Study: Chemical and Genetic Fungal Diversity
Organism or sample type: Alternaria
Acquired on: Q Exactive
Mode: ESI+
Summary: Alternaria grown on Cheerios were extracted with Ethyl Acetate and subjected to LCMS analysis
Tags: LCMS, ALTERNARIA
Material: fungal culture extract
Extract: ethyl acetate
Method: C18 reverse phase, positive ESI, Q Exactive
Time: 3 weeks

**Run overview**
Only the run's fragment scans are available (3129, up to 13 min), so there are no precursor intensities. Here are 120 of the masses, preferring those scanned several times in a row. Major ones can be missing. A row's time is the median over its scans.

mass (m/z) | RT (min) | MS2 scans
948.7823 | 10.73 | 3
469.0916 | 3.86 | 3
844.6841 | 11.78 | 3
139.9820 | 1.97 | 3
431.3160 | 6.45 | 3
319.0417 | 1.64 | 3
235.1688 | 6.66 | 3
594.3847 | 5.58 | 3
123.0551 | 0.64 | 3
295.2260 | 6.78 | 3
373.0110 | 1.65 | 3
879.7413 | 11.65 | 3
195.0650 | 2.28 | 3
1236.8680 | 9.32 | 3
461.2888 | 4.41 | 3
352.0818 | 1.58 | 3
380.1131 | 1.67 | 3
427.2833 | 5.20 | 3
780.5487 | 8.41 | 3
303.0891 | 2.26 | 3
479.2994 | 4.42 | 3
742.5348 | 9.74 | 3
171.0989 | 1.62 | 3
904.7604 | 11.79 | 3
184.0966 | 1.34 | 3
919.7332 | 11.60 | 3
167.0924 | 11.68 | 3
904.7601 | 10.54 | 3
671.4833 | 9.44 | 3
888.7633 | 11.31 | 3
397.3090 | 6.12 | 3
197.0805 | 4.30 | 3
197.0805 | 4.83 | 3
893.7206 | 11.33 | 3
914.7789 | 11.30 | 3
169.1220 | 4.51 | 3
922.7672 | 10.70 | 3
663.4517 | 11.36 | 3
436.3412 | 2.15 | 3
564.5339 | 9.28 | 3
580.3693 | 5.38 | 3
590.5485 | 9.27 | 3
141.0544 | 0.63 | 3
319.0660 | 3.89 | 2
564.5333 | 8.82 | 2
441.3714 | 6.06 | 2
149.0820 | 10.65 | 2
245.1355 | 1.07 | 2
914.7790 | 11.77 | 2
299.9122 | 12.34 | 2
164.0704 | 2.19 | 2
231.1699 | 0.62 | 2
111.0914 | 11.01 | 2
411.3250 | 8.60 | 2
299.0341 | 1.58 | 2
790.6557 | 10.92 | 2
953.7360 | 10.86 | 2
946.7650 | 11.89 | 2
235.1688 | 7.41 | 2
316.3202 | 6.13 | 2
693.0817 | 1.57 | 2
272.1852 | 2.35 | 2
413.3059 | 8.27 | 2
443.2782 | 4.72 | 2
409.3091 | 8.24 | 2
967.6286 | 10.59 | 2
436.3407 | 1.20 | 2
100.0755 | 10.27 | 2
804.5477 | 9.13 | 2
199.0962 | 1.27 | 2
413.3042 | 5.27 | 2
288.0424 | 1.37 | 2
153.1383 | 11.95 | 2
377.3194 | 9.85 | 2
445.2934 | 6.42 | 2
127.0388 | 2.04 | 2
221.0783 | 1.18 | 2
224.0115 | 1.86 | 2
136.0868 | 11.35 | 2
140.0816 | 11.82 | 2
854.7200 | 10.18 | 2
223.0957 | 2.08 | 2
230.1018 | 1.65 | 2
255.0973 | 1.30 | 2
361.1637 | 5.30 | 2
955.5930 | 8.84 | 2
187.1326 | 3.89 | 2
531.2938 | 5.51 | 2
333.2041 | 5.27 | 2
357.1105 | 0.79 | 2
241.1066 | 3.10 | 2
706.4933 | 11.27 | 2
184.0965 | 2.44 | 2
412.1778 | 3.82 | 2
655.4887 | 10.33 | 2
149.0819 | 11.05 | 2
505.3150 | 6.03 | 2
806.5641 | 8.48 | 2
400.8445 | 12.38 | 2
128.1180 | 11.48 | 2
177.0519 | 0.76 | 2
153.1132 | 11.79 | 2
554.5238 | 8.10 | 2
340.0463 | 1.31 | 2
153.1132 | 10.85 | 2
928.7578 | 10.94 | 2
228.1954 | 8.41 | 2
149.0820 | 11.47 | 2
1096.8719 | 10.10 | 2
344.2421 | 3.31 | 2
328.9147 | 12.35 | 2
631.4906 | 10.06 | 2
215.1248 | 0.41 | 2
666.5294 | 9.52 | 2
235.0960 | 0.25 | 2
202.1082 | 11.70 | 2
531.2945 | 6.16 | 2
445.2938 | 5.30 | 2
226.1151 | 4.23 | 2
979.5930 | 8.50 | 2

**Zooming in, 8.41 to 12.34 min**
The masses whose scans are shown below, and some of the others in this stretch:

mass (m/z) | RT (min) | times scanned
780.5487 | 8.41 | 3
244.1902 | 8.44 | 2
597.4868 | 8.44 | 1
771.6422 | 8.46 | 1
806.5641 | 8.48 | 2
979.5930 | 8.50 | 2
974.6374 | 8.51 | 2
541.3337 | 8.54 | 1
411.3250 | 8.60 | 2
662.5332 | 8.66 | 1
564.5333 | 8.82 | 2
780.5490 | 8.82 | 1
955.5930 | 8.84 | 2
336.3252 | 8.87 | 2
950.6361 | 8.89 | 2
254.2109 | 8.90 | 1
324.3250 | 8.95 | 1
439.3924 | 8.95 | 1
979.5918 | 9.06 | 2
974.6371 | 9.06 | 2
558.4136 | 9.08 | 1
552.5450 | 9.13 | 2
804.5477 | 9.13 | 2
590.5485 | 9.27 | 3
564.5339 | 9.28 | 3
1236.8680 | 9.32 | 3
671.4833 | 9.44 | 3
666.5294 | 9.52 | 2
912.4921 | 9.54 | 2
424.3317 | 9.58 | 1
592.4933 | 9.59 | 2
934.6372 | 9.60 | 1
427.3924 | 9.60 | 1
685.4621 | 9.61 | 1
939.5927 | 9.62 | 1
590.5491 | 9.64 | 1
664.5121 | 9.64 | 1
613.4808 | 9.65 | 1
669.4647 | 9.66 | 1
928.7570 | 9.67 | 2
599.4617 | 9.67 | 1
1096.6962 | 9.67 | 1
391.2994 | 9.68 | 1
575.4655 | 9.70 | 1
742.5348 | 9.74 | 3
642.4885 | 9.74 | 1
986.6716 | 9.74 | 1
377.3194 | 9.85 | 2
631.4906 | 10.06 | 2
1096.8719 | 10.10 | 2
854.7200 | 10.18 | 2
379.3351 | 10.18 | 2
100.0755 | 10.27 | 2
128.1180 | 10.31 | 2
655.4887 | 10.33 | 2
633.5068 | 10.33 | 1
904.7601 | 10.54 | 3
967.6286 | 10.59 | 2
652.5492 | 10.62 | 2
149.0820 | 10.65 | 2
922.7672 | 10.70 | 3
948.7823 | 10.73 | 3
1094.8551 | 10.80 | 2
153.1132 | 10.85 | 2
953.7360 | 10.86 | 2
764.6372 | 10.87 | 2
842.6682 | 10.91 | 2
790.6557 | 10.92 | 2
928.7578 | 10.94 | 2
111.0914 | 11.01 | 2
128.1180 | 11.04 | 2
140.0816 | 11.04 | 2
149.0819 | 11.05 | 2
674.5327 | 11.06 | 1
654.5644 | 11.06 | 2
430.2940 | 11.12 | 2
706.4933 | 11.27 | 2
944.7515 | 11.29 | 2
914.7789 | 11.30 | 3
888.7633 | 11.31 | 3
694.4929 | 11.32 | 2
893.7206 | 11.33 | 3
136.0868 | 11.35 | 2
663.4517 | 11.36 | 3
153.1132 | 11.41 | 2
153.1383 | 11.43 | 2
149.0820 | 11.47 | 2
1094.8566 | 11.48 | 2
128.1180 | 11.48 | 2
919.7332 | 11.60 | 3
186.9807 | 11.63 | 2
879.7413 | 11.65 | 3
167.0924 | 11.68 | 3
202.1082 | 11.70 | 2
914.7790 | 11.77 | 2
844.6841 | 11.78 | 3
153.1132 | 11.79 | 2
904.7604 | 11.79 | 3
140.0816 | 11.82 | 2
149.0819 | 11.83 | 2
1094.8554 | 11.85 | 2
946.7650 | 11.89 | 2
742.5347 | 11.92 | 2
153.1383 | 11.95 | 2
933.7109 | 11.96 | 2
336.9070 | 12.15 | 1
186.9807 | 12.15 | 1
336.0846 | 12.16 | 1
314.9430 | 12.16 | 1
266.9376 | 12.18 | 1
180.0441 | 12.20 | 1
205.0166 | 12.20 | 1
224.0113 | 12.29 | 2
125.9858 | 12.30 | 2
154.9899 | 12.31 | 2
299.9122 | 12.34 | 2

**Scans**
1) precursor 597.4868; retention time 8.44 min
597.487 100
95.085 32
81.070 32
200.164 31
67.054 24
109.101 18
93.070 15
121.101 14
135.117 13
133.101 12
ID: Ion formula probably C39H65O4+.
Fragment ions: m/z 67.054 C5H7+; m/z 81.070 C6H9+; m/z 93.070 C7H9+; m/z 95.085 C7H11+; m/z 109.101 C8H13+; m/z 133.101 C10H13+; m/z 135.117 C10H15+; m/z 597.487 C39H65O4+ precursor

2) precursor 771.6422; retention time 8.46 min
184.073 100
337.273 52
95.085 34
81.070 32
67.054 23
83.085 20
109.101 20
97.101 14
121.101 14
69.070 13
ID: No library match. Formula: undetermined. By mass alone: 109.101 C8H13+, 97.101 C7H13+, 95.085 C7H11+, 83.085 C6H11+, 81.070 C6H9+, 69.070 C5H9+, 67.054 C5H7+.

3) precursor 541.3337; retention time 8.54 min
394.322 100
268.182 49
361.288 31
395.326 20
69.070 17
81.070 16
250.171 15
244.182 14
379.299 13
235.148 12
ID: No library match. Formula: undetermined. By mass alone: 81.070 C6H9+, 69.070 C5H9+.

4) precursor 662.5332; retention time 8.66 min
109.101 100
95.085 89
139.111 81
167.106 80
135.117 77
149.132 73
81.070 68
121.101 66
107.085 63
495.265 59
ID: Ion C40H72NO6+, likely [M+NH4]+ of C40H68O6; structure open. (p = 0.94).
Fragment ions: m/z 81.070 C6H9+; m/z 95.085 C7H11+; m/z 107.085 C8H11+; m/z 109.101 C8H13+; m/z 135.117 C10H15+; m/z 139.111 C9H15O+; m/z 149.132 C11H17+; m/z 167.106 C10H15O2+

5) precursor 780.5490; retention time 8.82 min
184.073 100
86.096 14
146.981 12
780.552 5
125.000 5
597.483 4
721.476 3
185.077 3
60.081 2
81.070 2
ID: Ion C44H79NO8P+, likely [M+H]+ of C44H78NO8P; structure open. (p = 0.98).
Fragment ions: m/z 86.096 C5H12N+; m/z 125.000 C2H6O4P+; m/z 184.073 C5H15NO4P+; m/z 780.552 C44H79NO8P+ precursor

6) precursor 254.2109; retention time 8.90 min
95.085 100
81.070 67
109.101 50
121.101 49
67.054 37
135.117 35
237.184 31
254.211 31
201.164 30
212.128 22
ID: Composition C15H28NO2+; not identified further. (p = 0.97).
Fragment ions: m/z 67.054 C5H7+ loss of C10H21NO2; m/z 81.070 C6H9+ loss of C9H19NO2; m/z 95.085 C7H11+ loss of C8H17NO2; m/z 109.101 C8H13+ loss of C7H15NO2; m/z 135.117 C10H15+ loss of C5H13NO2; m/z 201.164 C15H21+ loss of 2 H2O + NH3; m/z 237.184 C15H25O2+ loss of NH3; m/z 254.211 C15H28NO2+ precursor

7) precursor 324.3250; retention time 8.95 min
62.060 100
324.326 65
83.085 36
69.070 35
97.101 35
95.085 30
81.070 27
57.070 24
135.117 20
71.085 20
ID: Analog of FA 18:1 amide; mass difference +42.0470, +C3H6. So [M+H]+ of C21H41NO. Likely change: C3H6 more (longer chain). The link is tentative.
Fragment ions: m/z 57.070 C4H9+; m/z 69.070 C5H9+; m/z 71.085 C5H11+; m/z 81.070 C6H9+; m/z 83.085 C6H11+; m/z 95.085 C7H11+; m/z 97.101 C7H13+; m/z 135.117 C10H15+; m/z 324.326 C21H42NO+ precursor

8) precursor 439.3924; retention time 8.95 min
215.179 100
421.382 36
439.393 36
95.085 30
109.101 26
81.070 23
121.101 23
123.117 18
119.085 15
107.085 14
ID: Composition C31H51O+; not identified further. (p = 1.00).
Fragment ions: m/z 81.070 C6H9+; m/z 95.085 C7H11+; m/z 107.085 C8H11+; m/z 109.101 C8H13+; m/z 119.085 C9H11+; m/z 123.117 C9H15+; m/z 215.179 C16H23+; m/z 421.382 C31H49+ loss of H2O; m/z 439.393 C31H51O+ precursor

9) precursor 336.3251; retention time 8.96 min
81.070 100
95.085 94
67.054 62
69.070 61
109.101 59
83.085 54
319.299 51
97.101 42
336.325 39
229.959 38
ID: Composition C22H42NO+; not identified further. (p = 0.99).
Fragment ions: m/z 67.054 C5H7+; m/z 69.070 C5H9+; m/z 81.070 C6H9+; m/z 83.085 C6H11+; m/z 95.085 C7H11+; m/z 97.101 C7H13+; m/z 109.101 C8H13+; m/z 319.299 C22H39O+ loss of NH3; m/z 336.325 C22H42NO+ precursor

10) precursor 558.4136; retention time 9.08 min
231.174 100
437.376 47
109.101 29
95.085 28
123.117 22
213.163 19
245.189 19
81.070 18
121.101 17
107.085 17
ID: Composition C34H56NO5+; not identified further. (p = 1.00).
Fragment ions: m/z 81.070 C6H9+; m/z 95.085 C7H11+; m/z 107.085 C8H11+; m/z 109.101 C8H13+; m/z 123.117 C9H15+; m/z 213.163 C16H21+; m/z 231.174 C16H23O+; m/z 245.189 C17H25O+; m/z 437.376 C31H49O+ loss of C3H7NO4

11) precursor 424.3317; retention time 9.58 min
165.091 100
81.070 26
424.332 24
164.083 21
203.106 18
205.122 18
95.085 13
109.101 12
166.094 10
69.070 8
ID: Formula only (level 4): ion C29H44O2+; adduct uncertain.
Fragment ions: m/z 69.070 C5H9+; m/z 81.070 C6H9+; m/z 95.085 C7H11+; m/z 109.101 C8H13+; m/z 164.083 C10H12O2+•; m/z 165.091 C10H13O2+; m/z 203.106 C13H15O2+; m/z 205.122 C13H17O2+; m/z 424.332 C29H44O2+ precursor

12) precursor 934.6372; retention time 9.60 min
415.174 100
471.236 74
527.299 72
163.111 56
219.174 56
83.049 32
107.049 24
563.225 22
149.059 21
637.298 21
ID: [M+NH4]+ of C56H84O10, probably CC(C)(C)c1cc(CCC(=O)OCC(CO)(COC(=O)CCc2cc(C(C)(C)C)c(O)c(C(C)(C)C)c2)COC(=O)CCc2cc(C(C)(C)C)c(O)c(C(C)(C)C)c2)cc(C(C)(C)C)c1O. (p = 0.75).
Chance of each structure for C56H84O10 [M+NH4]+: CC(C)(C)c1cc(CCC(=O)OCC(CO)(COC(=O)CCc2cc(C(C)(C)C)c(O)c(C(C)(C)C)c2)COC(=O)CCc2cc(C(C)(C)C)c(O)c(C(C)(C)C)c2)cc(C(C)(C)C)c1O (0.75); not listed (0.25)
Fragment ions: m/z 83.049 C5H7O+; m/z 107.049 C7H7O+ hydroxybenzyl; m/z 149.059 C9H9O2+; m/z 163.111 C11H15O+; m/z 219.174 C15H23O+ (piece *Cc1cc(C(C)(C)C)c(O)c(C(C)(C)C)c1); m/z 415.174 C23H27O7+; m/z 471.236 C27H35O7+; m/z 527.299 C31H43O7+; m/z 637.298 C36H45O10+

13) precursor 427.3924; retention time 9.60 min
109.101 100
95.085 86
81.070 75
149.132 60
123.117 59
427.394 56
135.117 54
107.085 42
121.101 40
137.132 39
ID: Ion C30H51O+, likely [M+H]+ of C30H50O; structure open. (p = 0.94).
Chance of each structure for C30H50O [M+H]+: Friedelin, CC1C(=O)CCC2C1(C)CCC1C2(C)CCC2(C)C3CC(C)(C)CCC3(C)CCC12C (0.29); Germanicol, CC1(C)C=C2C3CCC4C5(C)CCC(O)C(C)(C)C5CCC4(C)C3(C)CCC2(C)CC1 (0.08); CC1C(=O)CCC2C1(C)CCC1(C)C3(C)CCC4(C)CCC(C)(C)CC4C3CCC21C (0.05); CC1CC(C)(C)CC2C1CCC1(C)C3CCC4(C)C(C)C(=O)CCC4C3(C)CCC21C (0.03); not listed (0.55)
Fragment ions: m/z 81.070 C6H9+; m/z 95.085 C7H11+; m/z 107.085 C8H11+; m/z 109.101 C8H13+; m/z 123.117 C9H15+; m/z 135.117 C10H15+; m/z 137.132 C10H17+; m/z 149.132 C11H17+; m/z 427.394 C30H51O+ precursor

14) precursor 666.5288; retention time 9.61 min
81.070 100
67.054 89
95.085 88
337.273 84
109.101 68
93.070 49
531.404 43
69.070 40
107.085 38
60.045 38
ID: Ion formula probably C39H72NO7+. A better scan would help confirm this. (p = 0.71).
Fragment ions: m/z 67.054 C5H7+; m/z 69.070 C5H9+; m/z 81.070 C6H9+; m/z 93.070 C7H9+; m/z 95.085 C7H11+; m/z 107.085 C8H11+; m/z 109.101 C8H13+; m/z 337.273 C21H37O3+

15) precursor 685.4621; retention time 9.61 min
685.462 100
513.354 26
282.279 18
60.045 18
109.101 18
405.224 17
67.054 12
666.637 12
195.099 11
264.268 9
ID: Ion formula probably C39H66NaO8+.
Fragment ions: m/z 67.054 C5H7+; m/z 109.101 C8H13+; m/z 195.099 C9H16NaO3+; m/z 405.224 C21H34NaO6+; m/z 513.354 C30H50NaO5+ loss of C9H16O3; m/z 685.462 C39H66NaO8+ precursor

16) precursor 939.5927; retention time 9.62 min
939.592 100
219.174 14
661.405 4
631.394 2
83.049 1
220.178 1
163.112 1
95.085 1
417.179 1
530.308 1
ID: Appears at about the same time as scan 12, and the two masses fit one molecule, C56H84O10, as [M+NH4]+ there and [M+Na]+ here. Tentatively CC(C)(C)c1cc(CCC(=O)OCC(CO)(COC(=O)CCc2cc(C(C)(C)C)c(O)c(C(C)(C)C)c2)COC(=O)CCc2cc(C(C)(C)C)c(O)c(C(C)(C)C)c2)cc(C(C)(C)C)c1O (C56H84O10, [M+Na]+). (p = 0.55).
Chance of each structure for C56H84O10 [M+Na]+: CC(C)(C)c1cc(CCC(=O)OCC(CO)(COC(=O)CCc2cc(C(C)(C)C)c(O)c(C(C)(C)C)c2)COC(=O)CCc2cc(C(C)(C)C)c(O)c(C(C)(C)C)c2)cc(C(C)(C)C)c1O (0.55); not listed (0.45)
Fragment ions: m/z 83.049 C5H7O+; m/z 95.085 C7H11+; m/z 163.112 C11H15O+; m/z 219.174 C15H23O+; m/z 631.394 C38H56NaO6+; m/z 661.405 C39H58NaO7+; m/z 939.592 C56H84NaO10+ precursor

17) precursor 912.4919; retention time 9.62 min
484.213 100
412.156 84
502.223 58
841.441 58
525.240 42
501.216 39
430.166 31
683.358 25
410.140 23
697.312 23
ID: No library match. Formula: undetermined.

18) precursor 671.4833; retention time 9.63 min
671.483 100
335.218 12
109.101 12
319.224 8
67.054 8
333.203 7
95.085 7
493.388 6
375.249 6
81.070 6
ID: Ion formula probably C39H68NaO7+.
Fragment ions: m/z 67.054 C5H7+; m/z 81.070 C6H9+; m/z 95.085 C7H11+; m/z 109.101 C8H13+; m/z 319.224 C18H32NaO3+; m/z 333.203 C18H30NaO4+; m/z 335.218 C18H32NaO4+; m/z 375.249 C21H36NaO4+; m/z 493.388 C30H53O5+ loss of C9H15NaO2; m/z 671.483 C39H68NaO7+ precursor

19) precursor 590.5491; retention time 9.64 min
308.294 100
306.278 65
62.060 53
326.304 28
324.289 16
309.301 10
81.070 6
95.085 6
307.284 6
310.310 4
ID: Ion C38H72NO3+, likely [M+H]+ of C38H71NO3; structure open. (p = 0.85).
Fragment ions: m/z 62.060 C2H8NO+; m/z 81.070 C6H9+; m/z 95.085 C7H11+; m/z 306.278 C20H36NO+; m/z 308.294 C20H38NO+; m/z 310.310 C20H40NO+; m/z 324.289 C20H38NO2+; m/z 326.304 C20H40NO2+

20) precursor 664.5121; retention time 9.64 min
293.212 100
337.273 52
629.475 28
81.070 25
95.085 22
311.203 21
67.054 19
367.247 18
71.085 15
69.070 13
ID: Ion C39H70NO7+, likely [M+NH4]+ of C39H66O7; structure open. A better scan would help confirm this. (p = 0.75).
Fragment ions: m/z 67.054 C5H7+; m/z 69.070 C5H9+; m/z 71.085 C5H11+; m/z 81.070 C6H9+; m/z 95.085 C7H11+; m/z 293.212 C18H29O3+; m/z 337.273 C21H37O3+; m/z 367.247 C21H35O5+; m/z 629.475 C39H65O6+ loss of H2O + NH3

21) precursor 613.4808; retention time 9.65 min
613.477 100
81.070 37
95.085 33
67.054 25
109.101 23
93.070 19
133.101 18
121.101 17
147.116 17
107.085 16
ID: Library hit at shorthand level: DG 36:6 | C39H64O5 | [M+H]+.
Fragment ions: m/z 67.054 C5H7+; m/z 81.070 C6H9+; m/z 93.070 C7H9+; m/z 95.085 C7H11+; m/z 107.085 C8H11+; m/z 109.101 C8H13+; m/z 133.101 C10H13+; m/z 147.116 C11H15+; m/z 613.477 C39H65O5+ precursor

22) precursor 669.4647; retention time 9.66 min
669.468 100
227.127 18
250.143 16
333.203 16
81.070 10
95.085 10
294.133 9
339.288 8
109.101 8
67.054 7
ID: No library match. Tentative formulas, best first: C36H65N2O9+ 0.14. By mass alone: 109.101 C8H13+, 95.085 C7H11+, 81.070 C6H9+, 67.054 C5H7+.

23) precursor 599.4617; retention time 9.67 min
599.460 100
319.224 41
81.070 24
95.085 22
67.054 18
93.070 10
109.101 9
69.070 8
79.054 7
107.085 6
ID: Ion formula probably C36H64NaO5+.
Fragment ions: m/z 67.054 C5H7+; m/z 69.070 C5H9+; m/z 79.054 C6H7+; m/z 81.070 C6H9+; m/z 93.070 C7H9+; m/z 95.085 C7H11+; m/z 107.085 C8H11+; m/z 109.101 C8H13+; m/z 319.224 C18H32NaO3+; m/z 599.460 C36H64NaO5+ precursor

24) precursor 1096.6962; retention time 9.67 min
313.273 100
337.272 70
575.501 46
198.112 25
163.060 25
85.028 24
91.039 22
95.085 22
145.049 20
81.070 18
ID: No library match. Formula: undetermined. By mass alone: 145.049 C6H9O4+, 95.085 C7H11+, 91.039 C3H7O3+, 85.028 C4H5O2+, 81.070 C6H9+.

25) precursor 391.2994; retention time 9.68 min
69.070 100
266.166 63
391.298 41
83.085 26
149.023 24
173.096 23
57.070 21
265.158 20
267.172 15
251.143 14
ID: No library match. Tentative formulas, best first: C28H39O+ 0.50. Under C28H39O+: fragments: 265.158 C19H21O+, 251.143 C18H19O+, 173.096 C12H13O+, 83.085 C6H11+, 69.070 C5H9+, 57.070 C4H9+.

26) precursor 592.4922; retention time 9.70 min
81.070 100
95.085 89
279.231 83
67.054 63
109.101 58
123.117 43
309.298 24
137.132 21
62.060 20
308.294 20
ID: Ion C36H66NO5+, likely [M+NH4]+ of C36H62O5; structure open. (p = 0.89).
Fragment ions: m/z 67.054 C5H7+; m/z 81.070 C6H9+; m/z 95.085 C7H11+; m/z 109.101 C8H13+; m/z 123.117 C9H15+; m/z 137.132 C10H17+; m/z 279.231 C18H31O2+; m/z 308.294 C20H38NO+

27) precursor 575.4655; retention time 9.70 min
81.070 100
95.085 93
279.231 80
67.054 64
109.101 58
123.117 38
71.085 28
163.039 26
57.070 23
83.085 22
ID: Ion formula probably C36H63O5+. A better scan would help confirm this. (p = 0.83).
Fragment ions: m/z 57.070 C4H9+; m/z 67.054 C5H7+; m/z 71.085 C5H11+; m/z 81.070 C6H9+; m/z 83.085 C6H11+; m/z 95.085 C7H11+; m/z 109.101 C8H13+; m/z 123.117 C9H15+; m/z 163.039 C9H7O3+; m/z 279.231 C18H31O2+

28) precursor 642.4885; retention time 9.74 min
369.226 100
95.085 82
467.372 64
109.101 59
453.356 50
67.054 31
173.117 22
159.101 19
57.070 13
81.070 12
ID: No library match. Formula: undetermined. By mass alone: 173.117 C9H17O3+, 159.101 C8H15O3+, 109.101 C8H13+, 95.085 C7H11+, 81.070 C6H9+, 67.054 C5H7+, 57.070 C4H9+.

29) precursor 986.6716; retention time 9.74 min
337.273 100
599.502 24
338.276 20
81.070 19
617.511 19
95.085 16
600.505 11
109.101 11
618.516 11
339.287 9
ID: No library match. Formula: undetermined. By mass alone: 109.101 C8H13+, 95.085 C7H11+, 81.070 C6H9+.

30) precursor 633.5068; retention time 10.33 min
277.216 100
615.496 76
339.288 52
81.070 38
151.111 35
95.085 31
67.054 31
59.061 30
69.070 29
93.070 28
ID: Composition C39H69O6+; not identified further. (p = 0.93). Likely class: Glycerolipids.
Fragment ions: m/z 67.054 C5H7+; m/z 69.070 C5H9+; m/z 81.070 C6H9+; m/z 93.070 C7H9+; m/z 95.085 C7H11+; m/z 151.111 C10H15O+; m/z 277.216 C18H29O2+; m/z 339.288 C21H39O3+; m/z 615.496 C39H67O5+ loss of H2O

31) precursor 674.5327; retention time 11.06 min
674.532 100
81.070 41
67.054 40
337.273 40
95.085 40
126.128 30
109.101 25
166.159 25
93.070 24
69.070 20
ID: Formula C41H71NO6 ([M+H]+), rings plus double bonds: 7. No structure assigned.
Fragment ions: m/z 67.054 C5H7+; m/z 69.070 C5H9+; m/z 81.070 C6H9+; m/z 93.070 C7H9+; m/z 95.085 C7H11+; m/z 109.101 C8H13+; m/z 126.128 C8H16N+; m/z 166.159 C11H20N+; m/z 337.273 C21H37O3+; m/z 674.532 C41H72NO6+ precursor

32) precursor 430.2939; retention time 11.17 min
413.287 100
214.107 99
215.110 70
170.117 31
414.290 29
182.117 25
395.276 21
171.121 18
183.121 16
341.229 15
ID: Ion formula probably C26H40NO4+. Much of the strong signal is not assigned to this ion.

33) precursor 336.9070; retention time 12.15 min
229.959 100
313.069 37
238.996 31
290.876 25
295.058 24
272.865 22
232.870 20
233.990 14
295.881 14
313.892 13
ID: Likely inorganic or metal-containing ion. (p = 0.80)

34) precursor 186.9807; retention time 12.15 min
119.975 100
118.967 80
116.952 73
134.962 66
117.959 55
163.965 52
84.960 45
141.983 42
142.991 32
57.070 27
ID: Likely inorganic or metal-containing ion. (p = 0.80)

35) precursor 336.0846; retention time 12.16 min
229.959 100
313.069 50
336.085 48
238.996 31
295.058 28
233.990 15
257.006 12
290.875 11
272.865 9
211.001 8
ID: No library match. Formula: undetermined.

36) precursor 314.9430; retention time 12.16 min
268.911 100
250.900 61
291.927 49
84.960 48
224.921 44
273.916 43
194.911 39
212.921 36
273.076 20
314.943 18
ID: Likely inorganic or metal-containing ion. (p = 0.80)

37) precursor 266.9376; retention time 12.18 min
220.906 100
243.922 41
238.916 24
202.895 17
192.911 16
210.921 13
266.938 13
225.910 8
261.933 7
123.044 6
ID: Likely inorganic or metal-containing ion. (p = 0.80)

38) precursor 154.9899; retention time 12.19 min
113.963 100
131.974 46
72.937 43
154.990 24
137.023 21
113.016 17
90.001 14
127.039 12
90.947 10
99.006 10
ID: Probably not a sample metabolite as such: iron adduct ion, FeC4H7N2O+. (p = 0.91)

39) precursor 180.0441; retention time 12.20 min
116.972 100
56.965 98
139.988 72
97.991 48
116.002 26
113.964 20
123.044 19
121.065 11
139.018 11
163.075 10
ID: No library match. Formula: undetermined.

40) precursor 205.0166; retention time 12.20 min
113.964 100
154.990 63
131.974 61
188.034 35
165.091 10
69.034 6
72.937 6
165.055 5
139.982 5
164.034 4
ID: Probably not a sample metabolite as such: iron adduct ion, FeC7H9N4+. (p = 0.87)

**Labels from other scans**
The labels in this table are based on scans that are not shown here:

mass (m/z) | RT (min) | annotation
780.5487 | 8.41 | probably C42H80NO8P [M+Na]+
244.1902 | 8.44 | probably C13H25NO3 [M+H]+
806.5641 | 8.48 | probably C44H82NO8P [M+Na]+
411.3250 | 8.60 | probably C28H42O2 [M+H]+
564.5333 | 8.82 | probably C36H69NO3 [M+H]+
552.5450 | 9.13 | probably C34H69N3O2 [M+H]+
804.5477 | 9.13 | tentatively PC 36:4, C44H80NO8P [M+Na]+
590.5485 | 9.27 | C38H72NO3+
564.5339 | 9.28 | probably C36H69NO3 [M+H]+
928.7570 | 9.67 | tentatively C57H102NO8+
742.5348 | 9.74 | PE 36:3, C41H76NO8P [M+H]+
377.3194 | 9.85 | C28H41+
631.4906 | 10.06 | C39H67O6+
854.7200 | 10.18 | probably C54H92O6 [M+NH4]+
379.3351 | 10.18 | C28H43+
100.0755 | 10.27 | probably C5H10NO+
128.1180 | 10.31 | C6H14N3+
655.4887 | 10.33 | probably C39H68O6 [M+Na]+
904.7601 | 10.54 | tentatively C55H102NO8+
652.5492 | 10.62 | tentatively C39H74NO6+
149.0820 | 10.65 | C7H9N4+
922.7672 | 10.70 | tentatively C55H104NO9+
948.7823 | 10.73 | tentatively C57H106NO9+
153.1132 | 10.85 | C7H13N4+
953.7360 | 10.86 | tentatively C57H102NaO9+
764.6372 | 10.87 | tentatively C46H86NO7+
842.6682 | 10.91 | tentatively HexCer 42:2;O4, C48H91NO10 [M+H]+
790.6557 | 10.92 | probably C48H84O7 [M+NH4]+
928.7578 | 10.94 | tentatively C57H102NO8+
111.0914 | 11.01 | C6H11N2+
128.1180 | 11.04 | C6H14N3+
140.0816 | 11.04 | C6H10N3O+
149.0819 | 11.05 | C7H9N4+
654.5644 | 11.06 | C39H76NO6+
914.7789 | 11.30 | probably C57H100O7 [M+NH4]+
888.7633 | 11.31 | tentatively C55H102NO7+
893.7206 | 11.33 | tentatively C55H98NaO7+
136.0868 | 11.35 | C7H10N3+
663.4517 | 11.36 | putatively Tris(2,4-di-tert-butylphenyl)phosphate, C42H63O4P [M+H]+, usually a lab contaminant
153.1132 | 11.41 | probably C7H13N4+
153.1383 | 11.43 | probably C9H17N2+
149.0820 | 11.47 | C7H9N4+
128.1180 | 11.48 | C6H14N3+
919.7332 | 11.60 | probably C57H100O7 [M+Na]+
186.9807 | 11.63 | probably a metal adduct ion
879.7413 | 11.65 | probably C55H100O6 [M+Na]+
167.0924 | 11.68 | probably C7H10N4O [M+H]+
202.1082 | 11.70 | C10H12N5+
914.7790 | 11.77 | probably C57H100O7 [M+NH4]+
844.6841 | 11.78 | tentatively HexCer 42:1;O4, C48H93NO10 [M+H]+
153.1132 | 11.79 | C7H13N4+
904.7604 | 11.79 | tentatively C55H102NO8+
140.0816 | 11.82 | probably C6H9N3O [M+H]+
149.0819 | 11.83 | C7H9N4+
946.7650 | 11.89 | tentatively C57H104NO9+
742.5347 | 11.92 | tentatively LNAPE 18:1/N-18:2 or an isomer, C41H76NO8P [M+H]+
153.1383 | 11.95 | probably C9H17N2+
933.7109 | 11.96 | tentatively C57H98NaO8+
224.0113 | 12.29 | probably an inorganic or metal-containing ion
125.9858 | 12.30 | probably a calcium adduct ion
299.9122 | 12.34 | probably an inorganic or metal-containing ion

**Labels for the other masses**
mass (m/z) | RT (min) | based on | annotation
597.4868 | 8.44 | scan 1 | tentatively C39H65O4+
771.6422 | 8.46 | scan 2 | unknown
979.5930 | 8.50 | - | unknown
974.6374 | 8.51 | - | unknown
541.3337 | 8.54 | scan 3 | unknown
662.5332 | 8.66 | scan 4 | probably C40H68O6 [M+NH4]+
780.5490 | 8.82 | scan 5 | probably C44H78NO8P [M+H]+
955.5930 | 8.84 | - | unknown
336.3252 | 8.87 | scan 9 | C22H42NO+
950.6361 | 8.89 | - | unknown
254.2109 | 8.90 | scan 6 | C15H28NO2+
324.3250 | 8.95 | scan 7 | probably C21H41NO [M+H]+
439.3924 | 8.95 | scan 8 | C31H51O+
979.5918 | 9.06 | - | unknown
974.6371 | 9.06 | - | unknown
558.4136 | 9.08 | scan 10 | C34H56NO5+
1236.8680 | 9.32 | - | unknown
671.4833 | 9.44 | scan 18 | tentatively C39H68NaO7+
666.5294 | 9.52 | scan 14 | tentatively C39H72NO7+
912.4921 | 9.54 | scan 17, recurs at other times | unknown (perhaps background, or a peak's tail)
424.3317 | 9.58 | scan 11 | C29H44O2+
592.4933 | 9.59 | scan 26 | probably C36H62O5 [M+NH4]+
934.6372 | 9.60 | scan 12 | likely CC(C)(C)c1cc(CCC(=O)OCC(CO)(COC(=O)CCc2cc(C(C)(C)C)c(O)c(C(C)(C)C)c2)COC(=O)CCc2cc(C(C)(C)C)c(O)c(C(C)(C)C)c2)cc(C(C)(C)C)c1O, C56H84O10 [M+NH4]+, usually a lab contaminant
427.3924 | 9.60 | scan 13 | probably C30H50O [M+H]+
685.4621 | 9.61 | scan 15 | tentatively C39H66NaO8+
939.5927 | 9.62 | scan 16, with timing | probably [M+Na]+ of the molecule that gives 934.6372 (C56H84O10), usually a lab contaminant
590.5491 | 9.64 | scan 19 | probably C38H71NO3 [M+H]+
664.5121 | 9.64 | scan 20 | probably C39H66O7 [M+NH4]+
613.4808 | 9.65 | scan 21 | putatively DG 36:6, C39H64O5 [M+H]+
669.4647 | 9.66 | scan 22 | unknown
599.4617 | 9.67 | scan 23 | tentatively C36H64NaO5+
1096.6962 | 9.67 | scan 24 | unknown
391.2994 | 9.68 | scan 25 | unknown
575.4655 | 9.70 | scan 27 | tentatively C36H63O5+
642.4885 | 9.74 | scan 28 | unknown
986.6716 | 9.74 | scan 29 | unknown
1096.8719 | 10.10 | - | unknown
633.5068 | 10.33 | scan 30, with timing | probably [M+H]+ of the molecule that gives 655.4887 (C39H68O6)
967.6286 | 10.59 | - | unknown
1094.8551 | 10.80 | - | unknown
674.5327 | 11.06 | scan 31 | probably C41H71NO6 [M+H]+
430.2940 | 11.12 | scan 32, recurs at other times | tentatively C26H40NO4+ (the spectrum may be mixed) (perhaps background, or a peak's tail)
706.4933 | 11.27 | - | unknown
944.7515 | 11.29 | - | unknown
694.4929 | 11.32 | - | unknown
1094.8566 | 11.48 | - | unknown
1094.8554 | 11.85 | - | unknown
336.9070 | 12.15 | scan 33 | probably an inorganic or metal-containing ion
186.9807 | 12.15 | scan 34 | probably an inorganic or metal-containing ion
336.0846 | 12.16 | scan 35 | unknown
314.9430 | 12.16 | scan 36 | probably an inorganic or metal-containing ion
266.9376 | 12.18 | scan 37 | probably an inorganic or metal-containing ion
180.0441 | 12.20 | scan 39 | unknown
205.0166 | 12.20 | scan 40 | probably an iron adduct ion
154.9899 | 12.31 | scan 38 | probably an iron adduct ion

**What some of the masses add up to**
- At 9.60 min, 2 masses probably come from one molecule, likely CC(C)(C)c1cc(CCC(=O)OCC(CO)(COC(=O)CCc2cc(C(C)(C)C)c(O)c(C(C)(C)C)c2)COC(=O)CCc2cc(C(C)(C)C)c(O)c(C(C)(C)C)c2)cc(C(C)(C)C)c1O (C56H84O10), usually a lab contaminant: 934.6372 [M+NH4]+ and 939.5927 [M+Na]+.
- At 10.33 min, 2 masses probably come from one molecule, C39H68O6: 655.4887 [M+Na]+ and 633.5068 [M+H]+.